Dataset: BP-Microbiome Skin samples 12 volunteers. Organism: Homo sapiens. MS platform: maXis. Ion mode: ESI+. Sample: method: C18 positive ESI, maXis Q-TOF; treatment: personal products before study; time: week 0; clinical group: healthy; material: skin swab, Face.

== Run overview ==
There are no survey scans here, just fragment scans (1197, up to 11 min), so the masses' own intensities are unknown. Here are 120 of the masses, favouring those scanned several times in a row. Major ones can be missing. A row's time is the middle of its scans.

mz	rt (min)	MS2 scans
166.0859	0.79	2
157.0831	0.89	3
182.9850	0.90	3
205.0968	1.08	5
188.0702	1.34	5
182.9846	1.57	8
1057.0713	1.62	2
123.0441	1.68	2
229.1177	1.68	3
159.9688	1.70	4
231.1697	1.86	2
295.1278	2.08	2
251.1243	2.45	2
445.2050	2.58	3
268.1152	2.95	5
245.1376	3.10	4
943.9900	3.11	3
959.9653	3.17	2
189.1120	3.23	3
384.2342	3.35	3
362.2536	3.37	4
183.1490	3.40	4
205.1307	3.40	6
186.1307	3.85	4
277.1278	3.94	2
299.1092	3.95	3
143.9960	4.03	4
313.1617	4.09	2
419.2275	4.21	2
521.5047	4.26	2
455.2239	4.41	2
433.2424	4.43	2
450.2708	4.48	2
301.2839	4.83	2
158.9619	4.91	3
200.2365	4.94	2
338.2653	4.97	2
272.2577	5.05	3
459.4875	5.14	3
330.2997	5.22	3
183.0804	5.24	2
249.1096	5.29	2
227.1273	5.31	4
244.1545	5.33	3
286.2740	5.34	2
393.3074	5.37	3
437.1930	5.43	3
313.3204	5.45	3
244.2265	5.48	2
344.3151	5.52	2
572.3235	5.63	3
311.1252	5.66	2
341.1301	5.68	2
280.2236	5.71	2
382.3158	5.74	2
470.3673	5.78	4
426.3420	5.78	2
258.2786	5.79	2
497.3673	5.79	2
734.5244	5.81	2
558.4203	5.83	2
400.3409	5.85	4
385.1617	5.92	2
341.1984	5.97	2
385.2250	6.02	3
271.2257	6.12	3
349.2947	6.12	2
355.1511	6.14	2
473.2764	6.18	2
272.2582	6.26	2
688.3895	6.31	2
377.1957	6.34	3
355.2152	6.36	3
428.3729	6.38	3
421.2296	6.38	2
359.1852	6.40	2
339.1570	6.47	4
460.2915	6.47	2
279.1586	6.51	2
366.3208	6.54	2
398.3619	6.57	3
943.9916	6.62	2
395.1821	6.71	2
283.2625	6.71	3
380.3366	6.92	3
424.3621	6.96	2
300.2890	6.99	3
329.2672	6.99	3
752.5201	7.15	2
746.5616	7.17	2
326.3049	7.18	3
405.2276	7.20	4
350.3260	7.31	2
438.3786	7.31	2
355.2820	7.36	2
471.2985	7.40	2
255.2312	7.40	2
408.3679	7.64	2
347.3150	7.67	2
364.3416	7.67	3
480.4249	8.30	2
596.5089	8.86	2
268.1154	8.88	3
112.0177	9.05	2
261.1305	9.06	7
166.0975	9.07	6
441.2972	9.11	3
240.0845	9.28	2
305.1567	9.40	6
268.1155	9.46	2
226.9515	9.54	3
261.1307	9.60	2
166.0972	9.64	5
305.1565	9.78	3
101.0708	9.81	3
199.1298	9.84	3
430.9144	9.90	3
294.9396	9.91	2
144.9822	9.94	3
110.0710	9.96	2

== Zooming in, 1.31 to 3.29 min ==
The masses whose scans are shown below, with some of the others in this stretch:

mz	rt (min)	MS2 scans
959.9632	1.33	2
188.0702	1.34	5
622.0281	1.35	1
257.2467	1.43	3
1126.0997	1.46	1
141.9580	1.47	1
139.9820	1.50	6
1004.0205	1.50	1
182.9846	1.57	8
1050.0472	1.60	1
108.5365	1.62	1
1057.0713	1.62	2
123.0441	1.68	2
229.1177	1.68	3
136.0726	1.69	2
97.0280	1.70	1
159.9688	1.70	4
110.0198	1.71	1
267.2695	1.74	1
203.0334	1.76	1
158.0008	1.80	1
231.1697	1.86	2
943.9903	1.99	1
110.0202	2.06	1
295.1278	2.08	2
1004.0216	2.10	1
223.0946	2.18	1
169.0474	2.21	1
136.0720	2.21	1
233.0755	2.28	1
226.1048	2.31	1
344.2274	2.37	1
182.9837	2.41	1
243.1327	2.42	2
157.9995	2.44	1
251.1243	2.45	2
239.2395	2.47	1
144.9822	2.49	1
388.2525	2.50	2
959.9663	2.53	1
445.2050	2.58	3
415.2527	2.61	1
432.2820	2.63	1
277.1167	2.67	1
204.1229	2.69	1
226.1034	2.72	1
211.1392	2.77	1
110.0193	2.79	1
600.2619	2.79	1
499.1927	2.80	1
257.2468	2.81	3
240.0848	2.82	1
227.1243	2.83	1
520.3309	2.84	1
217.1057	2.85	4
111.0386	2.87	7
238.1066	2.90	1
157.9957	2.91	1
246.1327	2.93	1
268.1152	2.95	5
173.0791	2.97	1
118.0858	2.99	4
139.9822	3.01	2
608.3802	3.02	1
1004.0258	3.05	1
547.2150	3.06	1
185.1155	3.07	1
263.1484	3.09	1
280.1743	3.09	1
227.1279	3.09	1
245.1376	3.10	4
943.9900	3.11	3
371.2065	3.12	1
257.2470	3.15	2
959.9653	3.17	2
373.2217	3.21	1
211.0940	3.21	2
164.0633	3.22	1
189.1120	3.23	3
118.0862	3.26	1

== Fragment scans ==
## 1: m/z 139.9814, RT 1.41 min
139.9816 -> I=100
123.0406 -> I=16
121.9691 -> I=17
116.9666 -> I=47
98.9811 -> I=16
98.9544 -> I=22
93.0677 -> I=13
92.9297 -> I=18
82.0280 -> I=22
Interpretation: Reads as inorganic or metal-containing ion. This scan alone may not settle the call. Confidence 0.77.

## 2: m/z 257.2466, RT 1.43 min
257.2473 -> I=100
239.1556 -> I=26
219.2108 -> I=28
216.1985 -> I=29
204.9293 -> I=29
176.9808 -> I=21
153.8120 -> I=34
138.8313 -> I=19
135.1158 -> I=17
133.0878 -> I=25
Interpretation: Ion formula probably C16H33O2+. This scan alone may not settle the call.

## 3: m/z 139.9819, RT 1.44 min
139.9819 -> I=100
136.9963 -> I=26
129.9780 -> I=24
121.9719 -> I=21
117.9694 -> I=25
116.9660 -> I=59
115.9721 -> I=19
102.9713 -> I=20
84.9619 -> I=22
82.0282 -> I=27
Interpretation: Reads as inorganic or metal-containing ion. This scan alone may not settle the call. Confidence 0.78.

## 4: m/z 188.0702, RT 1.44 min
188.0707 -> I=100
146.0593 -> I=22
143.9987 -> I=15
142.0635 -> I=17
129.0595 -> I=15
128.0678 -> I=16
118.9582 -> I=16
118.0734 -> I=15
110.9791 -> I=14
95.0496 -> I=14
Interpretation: Ion formula probably C11H10NO2+.

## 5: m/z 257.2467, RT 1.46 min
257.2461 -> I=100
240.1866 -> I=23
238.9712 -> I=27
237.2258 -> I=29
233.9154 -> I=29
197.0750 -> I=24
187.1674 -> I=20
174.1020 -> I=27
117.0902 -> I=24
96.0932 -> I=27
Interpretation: Ion formula probably C16H33O2+. This scan alone may not settle the call.

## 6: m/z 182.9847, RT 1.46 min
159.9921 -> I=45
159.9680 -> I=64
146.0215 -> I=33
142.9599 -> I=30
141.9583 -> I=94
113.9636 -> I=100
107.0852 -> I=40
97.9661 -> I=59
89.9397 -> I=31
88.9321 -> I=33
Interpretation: Reads as inorganic or metal-containing ion. This scan alone may not settle the call. Confidence 0.77.

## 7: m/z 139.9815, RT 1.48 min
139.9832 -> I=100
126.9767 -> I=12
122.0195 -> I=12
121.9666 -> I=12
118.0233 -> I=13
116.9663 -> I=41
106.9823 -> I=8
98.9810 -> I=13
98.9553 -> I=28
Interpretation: Reads as inorganic or metal-containing ion. This scan alone may not settle the call. Confidence 0.75.

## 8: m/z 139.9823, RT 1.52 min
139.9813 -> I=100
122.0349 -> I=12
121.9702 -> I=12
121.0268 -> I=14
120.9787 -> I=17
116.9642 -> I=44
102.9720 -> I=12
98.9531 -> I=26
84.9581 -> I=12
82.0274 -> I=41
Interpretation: Reads as inorganic or metal-containing ion. This scan alone may not settle the call. Confidence 0.77.

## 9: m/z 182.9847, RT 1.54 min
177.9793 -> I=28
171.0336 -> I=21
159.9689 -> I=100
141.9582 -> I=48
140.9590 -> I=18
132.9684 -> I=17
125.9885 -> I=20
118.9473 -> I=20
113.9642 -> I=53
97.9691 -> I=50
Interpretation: Reads as inorganic or metal-containing ion. Confidence 0.80.

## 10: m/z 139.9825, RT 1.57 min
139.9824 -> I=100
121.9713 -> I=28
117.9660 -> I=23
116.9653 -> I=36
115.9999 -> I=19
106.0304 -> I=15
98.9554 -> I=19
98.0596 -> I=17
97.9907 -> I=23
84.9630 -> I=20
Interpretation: Reads as inorganic or metal-containing ion. This scan alone may not settle the call. Confidence 0.75.

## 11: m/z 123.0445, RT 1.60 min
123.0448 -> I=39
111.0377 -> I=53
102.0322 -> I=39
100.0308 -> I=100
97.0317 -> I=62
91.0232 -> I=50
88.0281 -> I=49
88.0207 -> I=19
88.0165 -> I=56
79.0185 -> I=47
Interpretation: Ion formula probably C7H7O2+. The call may need more than this one scan. Much of the strong signal is not assigned to this ion.

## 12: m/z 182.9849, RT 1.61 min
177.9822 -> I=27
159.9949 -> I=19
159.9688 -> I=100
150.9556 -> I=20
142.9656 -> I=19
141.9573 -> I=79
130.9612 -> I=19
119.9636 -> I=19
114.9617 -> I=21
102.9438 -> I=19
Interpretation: Reads as inorganic or metal-containing ion. This scan alone may not settle the call. Confidence 0.78.

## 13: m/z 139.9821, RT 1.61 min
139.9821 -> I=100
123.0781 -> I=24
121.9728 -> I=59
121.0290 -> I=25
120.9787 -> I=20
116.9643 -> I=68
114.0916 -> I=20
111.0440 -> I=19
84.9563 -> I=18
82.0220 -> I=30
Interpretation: Reads as inorganic or metal-containing ion. This scan alone may not settle the call. Confidence 0.76.

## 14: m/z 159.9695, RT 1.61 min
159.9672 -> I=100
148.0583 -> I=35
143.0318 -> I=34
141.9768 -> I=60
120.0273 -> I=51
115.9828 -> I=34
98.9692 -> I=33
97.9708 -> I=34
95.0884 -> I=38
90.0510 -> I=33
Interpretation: No confident formula. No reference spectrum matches.

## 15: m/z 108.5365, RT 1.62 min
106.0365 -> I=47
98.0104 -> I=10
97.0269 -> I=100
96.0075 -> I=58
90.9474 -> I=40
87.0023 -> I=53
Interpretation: Reads as inorganic or metal-containing ion. This scan alone may not settle the call. Confidence 0.69.

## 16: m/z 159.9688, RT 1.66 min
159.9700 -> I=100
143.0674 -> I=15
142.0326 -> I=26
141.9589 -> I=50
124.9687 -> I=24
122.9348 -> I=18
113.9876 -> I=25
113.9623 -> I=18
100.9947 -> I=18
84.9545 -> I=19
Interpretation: Ion formula probably C4H2NO4S+. This scan alone may not settle the call.

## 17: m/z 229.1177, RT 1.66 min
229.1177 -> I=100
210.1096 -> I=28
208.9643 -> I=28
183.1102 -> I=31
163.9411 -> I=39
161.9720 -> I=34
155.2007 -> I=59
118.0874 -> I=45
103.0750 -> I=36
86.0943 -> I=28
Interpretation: Ion formula C10H17N2O4+; adduct and structure open. This scan alone may not settle the call.

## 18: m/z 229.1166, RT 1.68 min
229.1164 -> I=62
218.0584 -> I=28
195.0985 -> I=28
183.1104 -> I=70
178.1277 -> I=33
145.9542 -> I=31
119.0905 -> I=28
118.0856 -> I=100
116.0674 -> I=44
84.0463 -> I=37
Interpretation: Ion formula C10H17N2O4+; adduct and structure open. This scan alone may not settle the call. Much of the strong signal is not assigned to this ion.

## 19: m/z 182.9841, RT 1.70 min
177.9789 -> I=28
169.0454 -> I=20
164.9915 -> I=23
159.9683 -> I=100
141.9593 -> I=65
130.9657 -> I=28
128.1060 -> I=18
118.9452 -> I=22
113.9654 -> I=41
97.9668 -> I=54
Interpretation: Reads as inorganic or metal-containing ion. This scan alone may not settle the call. Confidence 0.78.

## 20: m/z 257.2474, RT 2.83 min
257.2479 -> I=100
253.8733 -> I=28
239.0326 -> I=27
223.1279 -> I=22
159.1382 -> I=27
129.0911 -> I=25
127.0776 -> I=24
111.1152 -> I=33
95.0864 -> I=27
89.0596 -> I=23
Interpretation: Ion formula probably C16H33O2+. Much of the strong signal is not assigned to this ion.

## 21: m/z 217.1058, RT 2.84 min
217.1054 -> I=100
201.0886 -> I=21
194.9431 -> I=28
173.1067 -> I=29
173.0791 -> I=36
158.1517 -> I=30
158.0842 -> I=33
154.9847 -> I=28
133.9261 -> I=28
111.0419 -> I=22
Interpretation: Ion formula C10H17O5+; adduct and structure open. This scan alone may not settle the call. Much of the strong signal is not assigned to this ion.

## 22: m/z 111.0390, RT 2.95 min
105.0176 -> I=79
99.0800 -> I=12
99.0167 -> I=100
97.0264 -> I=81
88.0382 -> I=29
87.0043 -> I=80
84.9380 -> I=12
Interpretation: No confident formula. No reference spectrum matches.

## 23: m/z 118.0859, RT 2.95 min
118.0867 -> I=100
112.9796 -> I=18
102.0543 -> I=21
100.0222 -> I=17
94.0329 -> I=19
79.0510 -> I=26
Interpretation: Ion formula probably C5H12NO2+. This scan alone may not settle the call.

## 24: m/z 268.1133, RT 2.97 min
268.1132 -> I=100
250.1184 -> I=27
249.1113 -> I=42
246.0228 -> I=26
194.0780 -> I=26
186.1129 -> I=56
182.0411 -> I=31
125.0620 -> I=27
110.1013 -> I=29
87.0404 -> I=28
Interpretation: No confident formula. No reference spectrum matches.

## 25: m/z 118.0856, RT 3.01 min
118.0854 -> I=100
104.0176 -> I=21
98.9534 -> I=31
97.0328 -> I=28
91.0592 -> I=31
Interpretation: Ion formula probably C5H12NO2+. This scan alone may not settle the call.

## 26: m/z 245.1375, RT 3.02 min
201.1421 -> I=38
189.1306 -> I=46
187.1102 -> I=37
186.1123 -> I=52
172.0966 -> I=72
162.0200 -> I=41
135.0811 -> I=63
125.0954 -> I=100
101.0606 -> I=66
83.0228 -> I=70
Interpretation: Ion formula probably C12H21O5+. This scan alone may not settle the call. Much of the strong signal is not assigned to this ion.

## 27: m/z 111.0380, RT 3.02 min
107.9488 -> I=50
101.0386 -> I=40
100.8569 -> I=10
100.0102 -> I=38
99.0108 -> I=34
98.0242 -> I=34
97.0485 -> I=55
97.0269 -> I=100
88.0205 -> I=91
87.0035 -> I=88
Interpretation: No confident formula. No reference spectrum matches.

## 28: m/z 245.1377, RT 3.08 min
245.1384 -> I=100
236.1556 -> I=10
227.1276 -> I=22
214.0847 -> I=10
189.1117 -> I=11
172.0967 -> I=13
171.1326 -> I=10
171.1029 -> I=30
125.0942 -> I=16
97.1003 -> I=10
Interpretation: Ion formula C12H21O5+; adduct and structure open. This scan alone may not settle the call.

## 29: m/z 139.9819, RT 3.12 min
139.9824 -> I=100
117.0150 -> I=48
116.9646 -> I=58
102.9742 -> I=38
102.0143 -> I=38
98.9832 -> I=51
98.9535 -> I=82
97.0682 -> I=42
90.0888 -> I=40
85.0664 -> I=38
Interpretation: Reads as inorganic or metal-containing ion. This scan alone may not settle the call. Confidence 0.67.

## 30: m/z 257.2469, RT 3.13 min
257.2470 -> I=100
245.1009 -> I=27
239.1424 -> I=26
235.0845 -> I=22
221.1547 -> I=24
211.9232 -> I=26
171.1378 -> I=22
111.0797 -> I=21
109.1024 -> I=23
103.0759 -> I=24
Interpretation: Ion formula probably C16H33O2+. This scan alone may not settle the call.

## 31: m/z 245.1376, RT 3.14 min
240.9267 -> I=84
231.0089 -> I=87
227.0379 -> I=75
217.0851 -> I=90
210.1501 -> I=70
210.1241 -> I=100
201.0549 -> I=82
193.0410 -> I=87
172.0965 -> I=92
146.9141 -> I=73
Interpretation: Ion formula probably C12H21O5+. This scan alone may not settle the call. Much of the strong signal is not assigned to this ion.

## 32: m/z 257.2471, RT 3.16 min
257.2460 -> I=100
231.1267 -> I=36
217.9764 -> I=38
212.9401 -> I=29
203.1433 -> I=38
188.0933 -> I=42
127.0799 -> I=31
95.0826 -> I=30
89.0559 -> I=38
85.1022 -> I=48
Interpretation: Ion formula probably C16H33O2+. Much of the strong signal is not assigned to this ion.

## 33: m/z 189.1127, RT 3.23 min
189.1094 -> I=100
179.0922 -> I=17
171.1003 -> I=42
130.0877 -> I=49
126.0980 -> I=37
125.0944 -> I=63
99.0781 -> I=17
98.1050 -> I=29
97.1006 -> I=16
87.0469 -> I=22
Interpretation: By mass alone: 97.1006 C7H13+. No confident formula. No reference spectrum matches.

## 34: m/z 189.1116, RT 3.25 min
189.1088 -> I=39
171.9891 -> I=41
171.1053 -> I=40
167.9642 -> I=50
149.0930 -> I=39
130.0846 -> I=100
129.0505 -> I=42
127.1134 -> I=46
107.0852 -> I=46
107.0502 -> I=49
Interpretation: Likely formula C9H16O4 ([M+H]+, ion C9H17O4+). Much of the strong signal is not assigned to this ion.

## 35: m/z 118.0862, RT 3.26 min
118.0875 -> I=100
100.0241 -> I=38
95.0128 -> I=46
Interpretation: Ion formula probably C5H12NO2+. This scan alone may not settle the call.

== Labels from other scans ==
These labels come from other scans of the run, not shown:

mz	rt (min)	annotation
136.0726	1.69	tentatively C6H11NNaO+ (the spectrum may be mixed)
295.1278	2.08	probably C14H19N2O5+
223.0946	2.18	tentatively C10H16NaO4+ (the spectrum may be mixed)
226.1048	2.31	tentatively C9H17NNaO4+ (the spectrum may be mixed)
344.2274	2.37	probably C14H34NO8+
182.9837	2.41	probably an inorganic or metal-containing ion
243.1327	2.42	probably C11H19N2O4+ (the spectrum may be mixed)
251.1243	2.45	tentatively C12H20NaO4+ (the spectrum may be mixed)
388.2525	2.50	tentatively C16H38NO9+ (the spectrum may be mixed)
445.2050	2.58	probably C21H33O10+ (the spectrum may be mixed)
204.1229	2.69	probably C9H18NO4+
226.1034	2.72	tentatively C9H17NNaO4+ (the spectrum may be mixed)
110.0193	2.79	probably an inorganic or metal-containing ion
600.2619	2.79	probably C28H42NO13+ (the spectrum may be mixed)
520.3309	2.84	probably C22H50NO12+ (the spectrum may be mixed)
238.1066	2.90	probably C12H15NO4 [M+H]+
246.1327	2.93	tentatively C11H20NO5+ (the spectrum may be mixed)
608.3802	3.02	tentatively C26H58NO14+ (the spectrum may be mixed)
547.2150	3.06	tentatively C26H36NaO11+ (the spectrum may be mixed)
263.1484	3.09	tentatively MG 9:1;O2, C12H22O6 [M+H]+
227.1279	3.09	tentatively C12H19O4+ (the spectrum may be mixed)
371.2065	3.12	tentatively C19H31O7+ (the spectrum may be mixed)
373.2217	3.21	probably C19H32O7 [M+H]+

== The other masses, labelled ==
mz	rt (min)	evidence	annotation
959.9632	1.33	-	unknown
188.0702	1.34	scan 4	tentatively C11H10NO2+
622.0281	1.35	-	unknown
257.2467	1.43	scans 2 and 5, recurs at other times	tentatively C16H33O2+ (perhaps background, or a peak's tail)
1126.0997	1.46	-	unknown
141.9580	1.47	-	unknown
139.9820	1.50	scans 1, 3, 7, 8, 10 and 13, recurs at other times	probably an inorganic or metal-containing ion (perhaps background, or a peak's tail)
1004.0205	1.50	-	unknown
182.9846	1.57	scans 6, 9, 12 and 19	probably an inorganic or metal-containing ion
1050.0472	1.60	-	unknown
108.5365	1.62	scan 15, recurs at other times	probably an inorganic or metal-containing ion (perhaps background, or a peak's tail)
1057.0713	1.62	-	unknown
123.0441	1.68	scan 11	tentatively C7H7O2+ (the spectrum may be mixed)
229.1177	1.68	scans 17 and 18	probably C10H17N2O4+
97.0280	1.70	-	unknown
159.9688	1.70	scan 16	tentatively C4H2NO4S+
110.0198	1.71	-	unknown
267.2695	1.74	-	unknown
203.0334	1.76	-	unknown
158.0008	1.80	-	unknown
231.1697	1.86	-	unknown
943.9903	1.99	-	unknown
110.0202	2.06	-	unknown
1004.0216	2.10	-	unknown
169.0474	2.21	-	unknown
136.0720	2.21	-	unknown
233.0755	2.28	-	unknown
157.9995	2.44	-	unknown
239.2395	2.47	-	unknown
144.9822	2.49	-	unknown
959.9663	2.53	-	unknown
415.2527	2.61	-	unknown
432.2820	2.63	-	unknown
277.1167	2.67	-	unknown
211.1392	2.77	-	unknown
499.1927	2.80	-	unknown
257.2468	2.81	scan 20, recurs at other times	tentatively C16H33O2+ (the spectrum may be mixed) (perhaps background, or a peak's tail)
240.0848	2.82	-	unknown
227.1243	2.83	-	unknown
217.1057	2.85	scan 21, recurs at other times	probably C10H17O5+ (the spectrum may be mixed) (perhaps background, or a peak's tail)
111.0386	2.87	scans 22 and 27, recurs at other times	unknown (perhaps background, or a peak's tail)
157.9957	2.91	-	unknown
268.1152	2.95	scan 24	unknown
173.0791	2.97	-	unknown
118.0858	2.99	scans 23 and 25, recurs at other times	tentatively C5H12NO2+ (perhaps background, or a peak's tail)
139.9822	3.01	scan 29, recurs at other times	probably an inorganic or metal-containing ion (perhaps background, or a peak's tail)
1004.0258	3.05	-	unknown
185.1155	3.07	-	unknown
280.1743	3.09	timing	probably [M+NH4]+ of the molecule that gives 263.1484 (tentatively MG 9:1;O2)
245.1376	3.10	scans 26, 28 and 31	tentatively C12H21O5+ (the spectrum may be mixed)
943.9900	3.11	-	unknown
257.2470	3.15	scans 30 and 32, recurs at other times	tentatively C16H33O2+ (perhaps background, or a peak's tail)
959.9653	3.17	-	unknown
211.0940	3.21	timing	probably [M+Na]+ of the molecule that gives 189.1120 (C9H16O4)
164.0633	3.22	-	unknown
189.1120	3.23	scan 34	probably C9H16O4 [M+H]+ (the spectrum may be mixed)
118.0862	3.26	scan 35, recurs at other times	tentatively C5H12NO2+ (perhaps background, or a peak's tail)

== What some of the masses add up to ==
- At 3.09 min, 2 masses probably come from one molecule, tentatively MG 9:1;O2 (C12H22O6): 263.1484 [M+H]+ and 280.1743 [M+NH4]+.
- At 3.23 min, 2 masses probably come from one molecule, C9H16O4: 189.1120 [M+H]+ and 211.0940 [M+Na]+.